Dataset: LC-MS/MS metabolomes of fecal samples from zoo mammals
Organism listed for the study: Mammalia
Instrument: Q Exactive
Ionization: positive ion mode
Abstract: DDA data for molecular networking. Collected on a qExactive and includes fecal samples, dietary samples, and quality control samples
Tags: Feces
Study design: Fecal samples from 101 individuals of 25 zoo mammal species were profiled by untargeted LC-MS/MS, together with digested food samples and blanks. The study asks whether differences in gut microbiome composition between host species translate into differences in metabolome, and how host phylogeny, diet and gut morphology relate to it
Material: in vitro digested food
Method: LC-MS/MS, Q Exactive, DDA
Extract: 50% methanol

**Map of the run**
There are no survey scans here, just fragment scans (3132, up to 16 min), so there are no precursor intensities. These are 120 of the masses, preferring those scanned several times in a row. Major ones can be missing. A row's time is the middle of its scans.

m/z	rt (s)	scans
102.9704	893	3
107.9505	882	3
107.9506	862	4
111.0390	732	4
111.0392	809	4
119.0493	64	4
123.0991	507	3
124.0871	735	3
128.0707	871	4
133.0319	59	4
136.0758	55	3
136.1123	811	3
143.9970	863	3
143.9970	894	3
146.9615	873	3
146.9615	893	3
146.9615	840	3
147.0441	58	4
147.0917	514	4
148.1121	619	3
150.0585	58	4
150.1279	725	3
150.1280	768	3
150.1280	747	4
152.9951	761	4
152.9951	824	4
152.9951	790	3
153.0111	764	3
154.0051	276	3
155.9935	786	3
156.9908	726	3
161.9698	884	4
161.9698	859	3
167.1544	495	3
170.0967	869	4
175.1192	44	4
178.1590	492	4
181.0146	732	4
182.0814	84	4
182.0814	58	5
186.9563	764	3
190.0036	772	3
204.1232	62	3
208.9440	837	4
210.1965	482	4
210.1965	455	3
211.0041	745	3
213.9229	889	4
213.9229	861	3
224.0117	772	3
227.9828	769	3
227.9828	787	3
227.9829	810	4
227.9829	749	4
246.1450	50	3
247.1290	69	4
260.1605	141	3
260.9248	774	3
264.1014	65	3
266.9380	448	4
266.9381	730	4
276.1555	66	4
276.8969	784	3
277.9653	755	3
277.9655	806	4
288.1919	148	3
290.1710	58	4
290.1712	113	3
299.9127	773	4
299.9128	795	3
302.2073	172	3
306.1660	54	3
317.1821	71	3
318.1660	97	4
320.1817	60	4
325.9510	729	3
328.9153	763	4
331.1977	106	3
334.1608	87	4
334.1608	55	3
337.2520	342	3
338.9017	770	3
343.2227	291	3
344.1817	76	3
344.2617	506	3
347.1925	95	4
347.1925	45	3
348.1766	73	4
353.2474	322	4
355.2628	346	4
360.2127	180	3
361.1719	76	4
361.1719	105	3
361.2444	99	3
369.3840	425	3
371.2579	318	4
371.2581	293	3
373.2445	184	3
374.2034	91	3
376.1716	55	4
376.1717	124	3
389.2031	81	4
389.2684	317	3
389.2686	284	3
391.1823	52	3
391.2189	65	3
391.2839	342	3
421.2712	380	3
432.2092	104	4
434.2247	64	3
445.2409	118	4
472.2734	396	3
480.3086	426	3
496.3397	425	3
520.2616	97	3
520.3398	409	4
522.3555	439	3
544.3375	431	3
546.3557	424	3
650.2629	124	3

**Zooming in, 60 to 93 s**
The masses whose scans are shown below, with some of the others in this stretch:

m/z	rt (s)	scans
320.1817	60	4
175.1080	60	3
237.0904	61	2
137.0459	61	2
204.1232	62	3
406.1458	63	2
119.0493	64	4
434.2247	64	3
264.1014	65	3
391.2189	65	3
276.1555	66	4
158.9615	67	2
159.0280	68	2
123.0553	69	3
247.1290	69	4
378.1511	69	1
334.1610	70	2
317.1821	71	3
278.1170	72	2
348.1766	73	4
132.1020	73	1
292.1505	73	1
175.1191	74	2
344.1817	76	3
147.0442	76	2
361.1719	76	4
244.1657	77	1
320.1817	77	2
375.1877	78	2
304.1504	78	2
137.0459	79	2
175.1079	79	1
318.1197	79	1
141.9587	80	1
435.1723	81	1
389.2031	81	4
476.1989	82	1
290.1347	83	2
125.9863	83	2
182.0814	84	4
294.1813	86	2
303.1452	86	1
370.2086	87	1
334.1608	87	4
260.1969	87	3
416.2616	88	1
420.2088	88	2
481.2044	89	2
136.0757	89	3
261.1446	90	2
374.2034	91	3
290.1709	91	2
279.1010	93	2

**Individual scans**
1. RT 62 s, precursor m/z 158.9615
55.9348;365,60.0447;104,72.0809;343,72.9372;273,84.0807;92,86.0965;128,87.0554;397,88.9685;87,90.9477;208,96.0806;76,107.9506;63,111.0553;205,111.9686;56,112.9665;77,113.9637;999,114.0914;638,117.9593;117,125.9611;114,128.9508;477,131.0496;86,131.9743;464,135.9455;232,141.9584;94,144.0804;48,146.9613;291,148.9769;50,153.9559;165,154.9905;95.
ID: Reads as salt cluster ion.

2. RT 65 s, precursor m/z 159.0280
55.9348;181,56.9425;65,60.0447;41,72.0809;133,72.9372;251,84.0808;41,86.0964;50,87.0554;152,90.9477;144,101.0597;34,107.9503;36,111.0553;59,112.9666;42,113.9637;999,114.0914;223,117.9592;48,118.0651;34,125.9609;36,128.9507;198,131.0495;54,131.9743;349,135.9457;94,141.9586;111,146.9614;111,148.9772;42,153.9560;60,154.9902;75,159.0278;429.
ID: Tentative composition C5H4N4NaO+. Another ion of the same compound would help confirm this. Some main peaks are unassigned, so the spectrum may be mixed.

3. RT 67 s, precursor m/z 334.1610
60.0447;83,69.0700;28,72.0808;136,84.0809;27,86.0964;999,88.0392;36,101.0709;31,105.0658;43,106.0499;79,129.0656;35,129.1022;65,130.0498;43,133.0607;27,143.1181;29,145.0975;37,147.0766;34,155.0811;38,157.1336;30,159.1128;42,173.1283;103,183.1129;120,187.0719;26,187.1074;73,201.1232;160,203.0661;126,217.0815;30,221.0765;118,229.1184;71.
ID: C13H24N3O7+; most likely C13H23N3O7 as [M+H]+. No structure assigned. Class: Polypeptides.
Ranked candidates for C13H23N3O7 [M+H]+:
Ile-Ser-Asp, CCC(C)C(N)C(=O)NC(CO)C(=O)NC(CC(=O)O)C(=O)O 4%
Ile-Asp-Ser, CCC(C)C(N)C(=O)NC(CC(=O)O)C(=O)NC(CO)C(=O)O 3%
Leu-Ser-Asp, CC(C)CC(N)C(=O)NC(CO)C(=O)NC(CC(=O)O)C(=O)O 3%
other 90%
Annotated peaks:
m/z 229.1184 C10H17N2O4+
m/z 221.0765 C7H13N2O6+
m/z 203.0661 C7H11N2O5+
m/z 201.1232 C9H17N2O3+
m/z 187.1074 C8H15N2O3+
m/z 183.1129 C9H15N2O2+
m/z 173.1283 C8H17N2O2+
m/z 159.1128 C7H15N2O2+
m/z 130.0498 C5H8NO3+
m/z 129.1022 C6H13N2O+
m/z 106.0499 C3H8NO3+
m/z 105.0658 C3H9N2O2+
m/z 86.0964 C5H12N+
m/z 72.0808 C4H10N+
m/z 60.0447 C2H6NO+

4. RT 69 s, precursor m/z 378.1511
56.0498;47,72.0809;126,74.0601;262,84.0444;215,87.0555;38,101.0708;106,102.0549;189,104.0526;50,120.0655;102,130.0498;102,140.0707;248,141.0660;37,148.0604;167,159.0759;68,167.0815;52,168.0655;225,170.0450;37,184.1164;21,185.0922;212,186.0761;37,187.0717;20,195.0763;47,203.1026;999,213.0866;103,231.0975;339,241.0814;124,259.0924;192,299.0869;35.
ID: Tentatively Thr-Glu-Glu, CC(O)C(N)C(=O)NC(CCC(=O)O)C(=O)NC(CCC(=O)O)C(=O)O or a related isomer (C14H23N3O9, [M+H]+).
Ranked candidates for C14H23N3O9 [M+H]+:
Thr-Glu-Glu, CC(O)C(N)C(=O)NC(CCC(=O)O)C(=O)NC(CCC(=O)O)C(=O)O 35%
other 65%
Annotated peaks:
m/z 259.0924 C10H15N2O6+
m/z 241.0814 C10H13N2O5+
m/z 231.0975 C9H15N2O5+
m/z 213.0866 C9H13N2O4+
m/z 203.1026 C8H15N2O4+
m/z 195.0763 C9H11N2O3+
m/z 185.0922 C8H13N2O3+
m/z 168.0655 C8H10NO3+
m/z 167.0815 C8H11N2O2+
m/z 159.0759 C6H11N2O3+
m/z 148.0604 C5H10NO4+
m/z 140.0707 C7H10NO2+
m/z 130.0498 C5H8NO3+
m/z 120.0655 C4H10NO3+
m/z 102.0549 C4H8NO2+
m/z 101.0708 C4H9N2O+
m/z 84.0444 C4H6NO+
m/z 74.0601 C3H8NO+
m/z 72.0809 C4H10N+
m/z 56.0498 C3H6N+

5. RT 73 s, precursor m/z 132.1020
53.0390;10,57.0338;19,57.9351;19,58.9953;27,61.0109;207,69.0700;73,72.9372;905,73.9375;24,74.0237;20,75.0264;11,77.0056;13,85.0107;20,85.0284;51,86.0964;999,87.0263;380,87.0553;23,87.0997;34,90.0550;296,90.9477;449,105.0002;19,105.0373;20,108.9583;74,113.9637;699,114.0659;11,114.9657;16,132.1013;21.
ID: C6H14NO2+; most likely C6H13NO2 as [M+H]+. No structure assigned. Some main peaks are unassigned, so the spectrum may be mixed.

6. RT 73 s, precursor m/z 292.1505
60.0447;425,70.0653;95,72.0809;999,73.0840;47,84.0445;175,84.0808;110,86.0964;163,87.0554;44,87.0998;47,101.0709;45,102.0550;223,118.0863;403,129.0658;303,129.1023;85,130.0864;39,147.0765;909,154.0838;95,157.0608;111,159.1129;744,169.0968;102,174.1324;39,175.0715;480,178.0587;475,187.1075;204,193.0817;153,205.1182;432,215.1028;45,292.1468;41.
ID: Tentatively Ser-Ser-Val, CC(C)C(NC(=O)C(CO)NC(=O)C(N)CO)C(=O)O or a related isomer (C11H21N3O6, [M+H]+).
Ranked candidates for C11H21N3O6 [M+H]+:
Ser-Ser-Val, CC(C)C(NC(=O)C(CO)NC(=O)C(N)CO)C(=O)O 39%
other 61%
Annotated peaks:
m/z 292.1468 C11H22N3O6+ precursor
m/z 215.1028 C9H15N2O4+
m/z 205.1182 C8H17N2O4+
m/z 193.0817 C6H13N2O5+
m/z 187.1075 C8H15N2O3+
m/z 175.0715 C6H11N2O4+
m/z 169.0968 C8H13N2O2+
m/z 159.1129 C7H15N2O2+
m/z 157.0608 C6H9N2O3+
m/z 147.0765 C5H11N2O3+
m/z 129.1023 C6H13N2O+
m/z 129.0658 C5H9N2O2+
m/z 118.0863 C5H12NO2+
m/z 102.0550 C4H8NO2+
m/z 101.0709 C4H9N2O+
m/z 87.0554 C3H7N2O+
m/z 86.0964 C5H12N+
m/z 84.0808 C5H10N+
m/z 84.0445 C4H6NO+
m/z 72.0809 C4H10N+
m/z 70.0653 C4H8N+
m/z 60.0447 C2H6NO+

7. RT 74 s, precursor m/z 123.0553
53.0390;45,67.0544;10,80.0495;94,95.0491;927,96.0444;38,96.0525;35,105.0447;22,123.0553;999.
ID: The ion is C6H7N2O+.

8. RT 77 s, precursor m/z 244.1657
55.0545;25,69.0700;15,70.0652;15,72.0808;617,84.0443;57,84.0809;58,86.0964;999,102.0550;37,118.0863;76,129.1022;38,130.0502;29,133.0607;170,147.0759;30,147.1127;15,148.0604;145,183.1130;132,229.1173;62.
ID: Tentative composition C11H22N3O3+. Class: Carboxylic acids and derivatives.
Annotated peaks:
m/z 183.1130 C9H15N2O2+
m/z 133.0607 C4H9N2O3+
m/z 118.0863 C5H12NO2+
m/z 86.0964 C5H12N+
m/z 84.0809 C5H10N+
m/z 84.0443 C4H6NO+
m/z 72.0808 C4H10N+

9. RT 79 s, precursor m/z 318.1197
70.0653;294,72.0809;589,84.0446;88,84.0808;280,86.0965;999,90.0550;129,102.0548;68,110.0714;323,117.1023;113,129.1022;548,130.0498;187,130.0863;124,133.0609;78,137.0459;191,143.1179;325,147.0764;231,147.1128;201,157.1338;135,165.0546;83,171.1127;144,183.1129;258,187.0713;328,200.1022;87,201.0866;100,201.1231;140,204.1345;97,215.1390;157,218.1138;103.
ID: Formula candidates: C14H16N5O4+ 0.54. The first would be C14H15N5O4 as [M+H]+. Under C14H16N5O4+: fragments: 201.0866 C8H13N2O4+, 187.0713 C7H11N2O4+, 165.0546 C9H9O3+, 147.0764 C5H11N2O3+, 137.0459 C5H5N4O+, 133.0609 C4H9N2O3+, 130.0863 C6H12NO2+, 130.0498 C5H8NO3+, 110.0714 C5H8N3+, 102.0548 C4H8NO2+, 90.0550 C3H8NO2+, 84.0808 C5H10N+, 84.0446 C4H6NO+, 72.0809 C4H10N+, 70.0653 C4H8N+.

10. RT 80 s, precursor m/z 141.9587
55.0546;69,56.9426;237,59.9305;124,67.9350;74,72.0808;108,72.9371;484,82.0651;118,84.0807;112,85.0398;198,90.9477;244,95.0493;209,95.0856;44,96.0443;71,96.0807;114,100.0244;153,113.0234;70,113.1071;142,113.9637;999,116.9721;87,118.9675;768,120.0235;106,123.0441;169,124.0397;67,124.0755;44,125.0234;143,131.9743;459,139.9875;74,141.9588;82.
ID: Reads as inorganic or metal-containing ion. This scan alone may not settle the call.

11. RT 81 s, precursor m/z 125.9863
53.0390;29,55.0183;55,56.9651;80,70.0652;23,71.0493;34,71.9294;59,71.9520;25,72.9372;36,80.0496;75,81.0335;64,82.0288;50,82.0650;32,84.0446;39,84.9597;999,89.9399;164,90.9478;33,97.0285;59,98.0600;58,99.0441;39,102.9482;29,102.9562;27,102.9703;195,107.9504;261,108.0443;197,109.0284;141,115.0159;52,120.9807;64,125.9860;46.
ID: Probably not a sample metabolite as such: calcium adduct ion, CaC3H4NO2+.

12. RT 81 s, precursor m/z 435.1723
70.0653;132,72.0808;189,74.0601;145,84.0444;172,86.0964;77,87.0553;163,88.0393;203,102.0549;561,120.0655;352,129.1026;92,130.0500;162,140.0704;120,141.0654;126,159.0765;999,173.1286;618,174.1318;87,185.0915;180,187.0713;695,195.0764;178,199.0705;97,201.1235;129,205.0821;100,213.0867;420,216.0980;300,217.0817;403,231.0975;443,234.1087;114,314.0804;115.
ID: C16H27N4O10+; most likely C16H26N4O10 as [M+H]+. No structure assigned.
Annotated peaks:
m/z 234.1087 C8H16N3O5+
m/z 231.0975 C9H15N2O5+
m/z 217.0817 C8H13N2O5+
m/z 216.0980 C8H14N3O4+
m/z 213.0867 C9H13N2O4+
m/z 205.0821 C7H13N2O5+
m/z 201.1235 C9H17N2O3+
m/z 199.0705 C8H11N2O4+
m/z 195.0764 C9H11N2O3+
m/z 187.0713 C7H11N2O4+
m/z 185.0915 C8H13N2O3+
m/z 173.1286 C8H17N2O2+
m/z 159.0765 C6H11N2O3+
m/z 141.0654 C6H9N2O2+
m/z 140.0704 C7H10NO2+
m/z 130.0500 C5H8NO3+
m/z 129.1026 C6H13N2O+
m/z 120.0655 C4H10NO3+
m/z 102.0549 C4H8NO2+
m/z 88.0393 C3H6NO2+
m/z 87.0553 C3H7N2O+
m/z 86.0964 C5H12N+
m/z 84.0444 C4H6NO+
m/z 74.0601 C3H8NO+
m/z 72.0808 C4H10N+
m/z 70.0653 C4H8N+

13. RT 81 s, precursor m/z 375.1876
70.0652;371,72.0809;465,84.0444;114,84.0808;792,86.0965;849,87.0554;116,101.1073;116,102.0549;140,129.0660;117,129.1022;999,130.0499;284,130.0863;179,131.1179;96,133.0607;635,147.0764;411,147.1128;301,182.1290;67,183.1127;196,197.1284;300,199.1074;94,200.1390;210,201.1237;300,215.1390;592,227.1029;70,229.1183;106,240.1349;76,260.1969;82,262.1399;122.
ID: Tentatively Leu-Asn-Glu, CC(C)CC(N)C(=O)NC(CC(N)=O)C(=O)NC(CCC(=O)O)C(=O)O or a related isomer (C15H26N4O7, [M+H]+). Class: Polypeptides.
Annotated peaks:
m/z 262.1399 C10H20N3O5+
m/z 260.1969 C12H26N3O3+
m/z 240.1349 C11H18N3O3+
m/z 229.1183 C10H17N2O4+
m/z 227.1029 C10H15N2O4+
m/z 215.1390 C10H19N2O3+
m/z 201.1237 C9H17N2O3+
m/z 200.1390 C9H18N3O2+
m/z 199.1074 C9H15N2O3+
m/z 197.1284 C10H17N2O2+
m/z 183.1127 C9H15N2O2+
m/z 182.1290 C9H16N3O+
m/z 147.1128 C6H15N2O2+
m/z 147.0764 C5H11N2O3+
m/z 133.0607 C4H9N2O3+
m/z 131.1179 C6H15N2O+
m/z 130.0863 C6H12NO2+
m/z 130.0499 C5H8NO3+
m/z 129.1022 C6H13N2O+
m/z 129.0660 C5H9N2O2+
m/z 102.0549 C4H8NO2+
m/z 101.1073 C5H13N2+
m/z 87.0554 C3H7N2O+
m/z 86.0965 C5H12N+
m/z 84.0808 C5H10N+
m/z 84.0444 C4H6NO+
m/z 72.0809 C4H10N+
m/z 70.0652 C4H8N+

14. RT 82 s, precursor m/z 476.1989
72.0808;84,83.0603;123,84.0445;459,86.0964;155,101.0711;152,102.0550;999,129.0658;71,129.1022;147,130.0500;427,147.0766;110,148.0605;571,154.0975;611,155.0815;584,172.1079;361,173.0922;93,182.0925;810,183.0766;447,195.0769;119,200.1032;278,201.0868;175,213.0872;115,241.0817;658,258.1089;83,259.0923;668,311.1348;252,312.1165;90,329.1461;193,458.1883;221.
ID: Tentative composition C18H30N5O10+. Another ion of the same compound would help confirm this.
Annotated peaks:
m/z 458.1883 C18H28N5O9+
m/z 329.1461 C13H21N4O6+
m/z 311.1348 C13H19N4O5+
m/z 259.0923 C10H15N2O6+
m/z 258.1089 C10H16N3O5+
m/z 241.0817 C10H13N2O5+
m/z 213.0872 C9H13N2O4+
m/z 201.0868 C8H13N2O4+
m/z 200.1032 C8H14N3O3+
m/z 195.0769 C9H11N2O3+
m/z 183.0766 C8H11N2O3+
m/z 182.0925 C8H12N3O2+
m/z 173.0922 C7H13N2O3+
m/z 172.1079 C7H14N3O2+
m/z 155.0815 C7H11N2O2+
m/z 154.0975 C7H12N3O+
m/z 148.0605 C5H10NO4+
m/z 147.0766 C5H11N2O3+
m/z 130.0500 C5H8NO3+
m/z 129.1022 C6H13N2O+
m/z 129.0658 C5H9N2O2+
m/z 102.0550 C4H8NO2+
m/z 101.0711 C4H9N2O+
m/z 86.0964 C5H12N+
m/z 84.0445 C4H6NO+
m/z 83.0603 C4H7N2+
m/z 72.0808 C4H10N+

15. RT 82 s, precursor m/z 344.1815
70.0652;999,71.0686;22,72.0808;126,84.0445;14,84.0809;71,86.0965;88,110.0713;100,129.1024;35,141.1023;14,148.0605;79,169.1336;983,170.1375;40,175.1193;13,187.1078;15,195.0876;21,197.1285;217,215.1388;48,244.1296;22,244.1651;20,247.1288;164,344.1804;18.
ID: Likely Pro-Val-Glu, CC(C)C(NC(=O)C1CCCN1)C(=O)NC(CCC(=O)O)C(=O)O or a close isomer (C15H25N3O6, [M+H]+).
Annotated peaks:
m/z 344.1804 C15H26N3O6+ precursor
m/z 247.1288 C10H19N2O5+
m/z 215.1388 C10H19N2O3+
m/z 197.1285 C10H17N2O2+
m/z 169.1336 C9H17N2O+
m/z 148.0605 C5H10NO4+
m/z 110.0713 C5H8N3+
m/z 86.0965 C5H12N+
m/z 84.0809 C5H10N+
m/z 72.0808 C4H10N+
m/z 70.0652 C4H8N+

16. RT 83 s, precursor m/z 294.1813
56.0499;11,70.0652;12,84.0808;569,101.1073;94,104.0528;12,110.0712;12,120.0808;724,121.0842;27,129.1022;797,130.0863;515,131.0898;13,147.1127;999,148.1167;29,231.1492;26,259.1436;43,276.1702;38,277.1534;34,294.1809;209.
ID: Likely phenylalanyllysine, NCCCCC(NC(=O)C(N)Cc1ccccc1)C(=O)O or a close isomer (C15H23N3O3, [M+H]+). Class: Carboxylic acids and derivatives.
Annotated peaks:
m/z 294.1809 C15H24N3O3+ precursor
m/z 259.1436 C15H19N2O2+
m/z 147.1127 C6H15N2O2+
m/z 130.0863 C6H12NO2+
m/z 129.1022 C6H13N2O+
m/z 120.0808 C8H10N+
m/z 101.1073 C5H13N2+
m/z 84.0808 C5H10N+

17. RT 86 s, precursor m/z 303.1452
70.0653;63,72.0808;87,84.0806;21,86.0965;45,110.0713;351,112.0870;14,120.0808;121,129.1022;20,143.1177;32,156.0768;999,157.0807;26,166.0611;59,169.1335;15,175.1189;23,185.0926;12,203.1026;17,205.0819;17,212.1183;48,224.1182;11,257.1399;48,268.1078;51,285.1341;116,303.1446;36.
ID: Tentatively Phe-his, NC(Cc1ccccc1)C(=O)NC(Cc1cnc[nH]1)C(=O)O or a related isomer (C15H18N4O3, [M+H]+). Class: Carboxylic acids and derivatives.
Annotated peaks:
m/z 303.1446 C15H19N4O3+ precursor
m/z 285.1341 C15H17N4O2+
m/z 268.1078 C15H14N3O2+
m/z 257.1399 C14H17N4O+
m/z 212.1183 C13H14N3+
m/z 166.0611 C7H8N3O2+
m/z 156.0768 C6H10N3O2+
m/z 120.0808 C8H10N+
m/z 110.0713 C5H8N3+
m/z 86.0965 C5H12N+
m/z 72.0808 C4H10N+
m/z 70.0653 C4H8N+

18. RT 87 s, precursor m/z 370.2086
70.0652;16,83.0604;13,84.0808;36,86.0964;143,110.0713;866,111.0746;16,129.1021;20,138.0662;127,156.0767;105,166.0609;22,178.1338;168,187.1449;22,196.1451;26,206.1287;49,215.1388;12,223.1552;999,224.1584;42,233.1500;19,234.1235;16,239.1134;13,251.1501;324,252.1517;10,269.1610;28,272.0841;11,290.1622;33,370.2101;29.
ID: Tentatively CCC(C)C(NC(=O)C(N)Cc1cnc[nH]1)C(=O)NC(C(=O)O)C(C)O or a related isomer (C16H27N5O5, [M+H]+).
Annotated peaks:
m/z 370.2101 C16H28N5O5+ precursor
m/z 251.1501 C12H19N4O2+
m/z 223.1552 C11H19N4O+
m/z 206.1287 C11H16N3O+
m/z 178.1338 C10H16N3+
m/z 156.0767 C6H10N3O2+
m/z 138.0662 C6H8N3O+
m/z 110.0713 C5H8N3+
m/z 86.0964 C5H12N+

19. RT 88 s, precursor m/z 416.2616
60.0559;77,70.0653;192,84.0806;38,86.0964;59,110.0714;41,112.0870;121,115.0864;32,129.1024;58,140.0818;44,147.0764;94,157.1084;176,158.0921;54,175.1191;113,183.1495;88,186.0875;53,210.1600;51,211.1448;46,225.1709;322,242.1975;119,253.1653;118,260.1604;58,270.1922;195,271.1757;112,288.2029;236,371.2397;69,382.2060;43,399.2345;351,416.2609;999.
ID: Tentatively Arg-Ile-Gln, CCC(C)C(NC(=O)C(N)CCCN=C(N)N)C(=O)NC(CCC(N)=O)C(=O)O or a related isomer (C17H33N7O5, [M+H]+). Class: Polypeptides.
Ranked candidates for C17H33N7O5 [M+H]+:
Arg-Ile-Gln, CCC(C)C(NC(=O)C(N)CCCN=C(N)N)C(=O)NC(CCC(N)=O)C(=O)O 14%
Arg-Leu-Gln, CC(C)CC(NC(=O)C(N)CCCN=C(N)N)C(=O)NC(CCC(N)=O)C(=O)O 5%
other 81%
Annotated peaks:
m/z 416.2609 C17H34N7O5+ precursor
m/z 399.2345 C17H31N6O5+
m/z 371.2397 C16H31N6O4+
m/z 288.2029 C12H26N5O3+
m/z 271.1757 C12H23N4O3+
m/z 270.1922 C12H24N5O2+
m/z 260.1604 C11H22N3O4+
m/z 253.1653 C12H21N4O2+
m/z 242.1975 C11H24N5O+
m/z 225.1709 C11H21N4O+
m/z 211.1448 C11H19N2O2+
m/z 210.1600 C11H20N3O+
m/z 186.0875 C7H12N3O3+
m/z 183.1495 C10H19N2O+
m/z 175.1191 C6H15N4O2+
m/z 158.0921 C6H12N3O2+
m/z 157.1084 C6H13N4O+
m/z 147.0764 C5H11N2O3+
m/z 140.0818 C6H10N3O+
m/z 129.1024 C6H13N2O+
m/z 115.0864 C5H11N2O+
m/z 112.0870 C5H10N3+
m/z 110.0714 C5H8N3+
m/z 86.0964 C5H12N+
m/z 84.0806 C5H10N+
m/z 70.0653 C4H8N+

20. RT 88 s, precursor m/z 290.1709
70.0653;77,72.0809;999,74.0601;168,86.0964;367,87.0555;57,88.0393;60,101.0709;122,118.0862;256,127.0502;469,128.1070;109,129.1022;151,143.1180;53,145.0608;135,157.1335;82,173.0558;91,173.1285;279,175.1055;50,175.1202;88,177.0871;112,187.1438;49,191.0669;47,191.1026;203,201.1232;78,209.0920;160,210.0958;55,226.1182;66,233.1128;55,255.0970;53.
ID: Tentative composition C12H24N3O5+. Another ion of the same compound would help confirm this.
Annotated peaks:
m/z 233.1128 C9H17N2O5+
m/z 226.1182 C10H16N3O3+
m/z 209.0920 C10H13N2O3+
m/z 201.1232 C9H17N2O3+
m/z 191.1026 C7H15N2O4+
m/z 191.0669 C6H11N2O5+
m/z 187.1438 C9H19N2O2+
m/z 177.0871 C6H13N2O4+
m/z 173.1285 C8H17N2O2+
m/z 173.0558 C6H9N2O4+
m/z 157.1335 C8H17N2O+
m/z 145.0608 C5H9N2O3+
m/z 143.1180 C7H15N2O+
m/z 129.1022 C6H13N2O+
m/z 128.1070 C7H14NO+
m/z 127.0502 C5H7N2O2+
m/z 118.0862 C5H12NO2+
m/z 101.0709 C4H9N2O+
m/z 88.0393 C3H6NO2+
m/z 87.0555 C3H7N2O+
m/z 86.0964 C5H12N+
m/z 74.0601 C3H8NO+
m/z 72.0809 C4H10N+
m/z 70.0653 C4H8N+

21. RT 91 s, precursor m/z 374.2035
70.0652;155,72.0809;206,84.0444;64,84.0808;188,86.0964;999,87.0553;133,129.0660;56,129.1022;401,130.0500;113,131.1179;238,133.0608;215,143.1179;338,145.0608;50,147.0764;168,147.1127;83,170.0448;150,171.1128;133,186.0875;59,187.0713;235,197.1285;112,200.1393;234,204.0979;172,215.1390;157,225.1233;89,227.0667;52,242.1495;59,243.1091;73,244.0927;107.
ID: C15H28N5O6+; most likely C15H27N5O6 as [M+H]+. No structure assigned.
Annotated peaks:
m/z 244.0927 C9H14N3O5+
m/z 243.1091 C9H15N4O4+
m/z 242.1495 C11H20N3O3+
m/z 227.0667 C9H11N2O5+
m/z 225.1233 C11H17N2O3+
m/z 215.1390 C10H19N2O3+
m/z 204.0979 C7H14N3O4+
m/z 200.1393 C9H18N3O2+
m/z 197.1285 C10H17N2O2+
m/z 187.0713 C7H11N2O4+
m/z 186.0875 C7H12N3O3+
m/z 171.1128 C8H15N2O2+
m/z 170.0448 C7H8NO4+
m/z 147.1127 C6H15N2O2+
m/z 147.0764 C5H11N2O3+
m/z 145.0608 C5H9N2O3+
m/z 143.1179 C7H15N2O+
m/z 133.0608 C4H9N2O3+
m/z 131.1179 C6H15N2O+
m/z 130.0500 C5H8NO3+
m/z 129.1022 C6H13N2O+
m/z 129.0660 C5H9N2O2+
m/z 87.0553 C3H7N2O+
m/z 86.0964 C5H12N+
m/z 84.0808 C5H10N+
m/z 84.0444 C4H6NO+
m/z 72.0809 C4H10N+
m/z 70.0652 C4H8N+

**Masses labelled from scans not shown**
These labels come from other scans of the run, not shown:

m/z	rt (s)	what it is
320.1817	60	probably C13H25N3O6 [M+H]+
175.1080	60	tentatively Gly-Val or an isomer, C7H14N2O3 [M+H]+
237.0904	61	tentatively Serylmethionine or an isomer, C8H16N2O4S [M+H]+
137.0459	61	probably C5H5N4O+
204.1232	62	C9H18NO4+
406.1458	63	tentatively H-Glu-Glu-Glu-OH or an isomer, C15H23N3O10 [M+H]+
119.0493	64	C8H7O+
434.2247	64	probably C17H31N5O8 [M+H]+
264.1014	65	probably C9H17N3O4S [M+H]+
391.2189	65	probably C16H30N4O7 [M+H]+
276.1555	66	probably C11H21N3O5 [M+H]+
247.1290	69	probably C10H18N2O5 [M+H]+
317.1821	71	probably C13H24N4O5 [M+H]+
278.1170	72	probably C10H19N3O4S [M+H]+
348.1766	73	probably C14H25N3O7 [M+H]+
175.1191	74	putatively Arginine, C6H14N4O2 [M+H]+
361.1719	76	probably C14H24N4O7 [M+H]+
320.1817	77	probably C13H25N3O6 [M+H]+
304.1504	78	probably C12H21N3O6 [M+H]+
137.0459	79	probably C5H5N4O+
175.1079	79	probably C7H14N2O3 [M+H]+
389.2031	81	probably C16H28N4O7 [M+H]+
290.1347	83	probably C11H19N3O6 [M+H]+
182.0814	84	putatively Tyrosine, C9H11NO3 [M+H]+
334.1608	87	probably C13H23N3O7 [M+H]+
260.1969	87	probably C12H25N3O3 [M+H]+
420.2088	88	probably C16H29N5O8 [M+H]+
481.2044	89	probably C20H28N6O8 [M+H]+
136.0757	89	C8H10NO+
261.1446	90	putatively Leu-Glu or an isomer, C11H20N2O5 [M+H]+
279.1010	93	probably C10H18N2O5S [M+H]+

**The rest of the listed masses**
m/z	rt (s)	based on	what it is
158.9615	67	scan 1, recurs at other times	probably a salt cluster ion (perhaps background, or a peak's tail)
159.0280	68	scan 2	tentatively C5H4N4NaO+ (the spectrum may be mixed)
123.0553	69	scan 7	probably C6H7N2O+
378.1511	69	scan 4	tentatively Thr-Glu-Glu or an isomer, C14H23N3O9 [M+H]+
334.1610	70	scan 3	probably C13H23N3O7 [M+H]+
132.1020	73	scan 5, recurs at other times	probably C6H13NO2 [M+H]+ (the spectrum may be mixed) (perhaps background, or a peak's tail)
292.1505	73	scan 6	tentatively Ser-Ser-Val or an isomer, C11H21N3O6 [M+H]+
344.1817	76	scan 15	likely Pro-Val-Glu or an isomer, C15H25N3O6 [M+H]+
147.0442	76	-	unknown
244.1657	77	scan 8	tentatively C11H22N3O3+
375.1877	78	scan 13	tentatively Leu-Asn-Glu or an isomer, C15H26N4O7 [M+H]+
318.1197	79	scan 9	unknown
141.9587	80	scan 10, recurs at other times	probably an inorganic or metal-containing ion (perhaps background, or a peak's tail)
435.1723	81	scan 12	probably C16H26N4O10 [M+H]+
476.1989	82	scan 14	tentatively C18H30N5O10+
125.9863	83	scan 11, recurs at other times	probably a calcium adduct ion (perhaps background, or a peak's tail)
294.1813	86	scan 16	likely phenylalanyllysine or an isomer, C15H23N3O3 [M+H]+
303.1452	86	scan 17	tentatively Phe-his or an isomer, C15H18N4O3 [M+H]+
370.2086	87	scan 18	tentatively CCC(C)C(NC(=O)C(N)Cc1cnc[nH]1)C(=O)NC(C(=O)O)C(C)O or an isomer, C16H27N5O5 [M+H]+
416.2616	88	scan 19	tentatively Arg-Ile-Gln or an isomer, C17H33N7O5 [M+H]+
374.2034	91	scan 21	probably C15H27N5O6 [M+H]+
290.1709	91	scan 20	tentatively C12H24N3O5+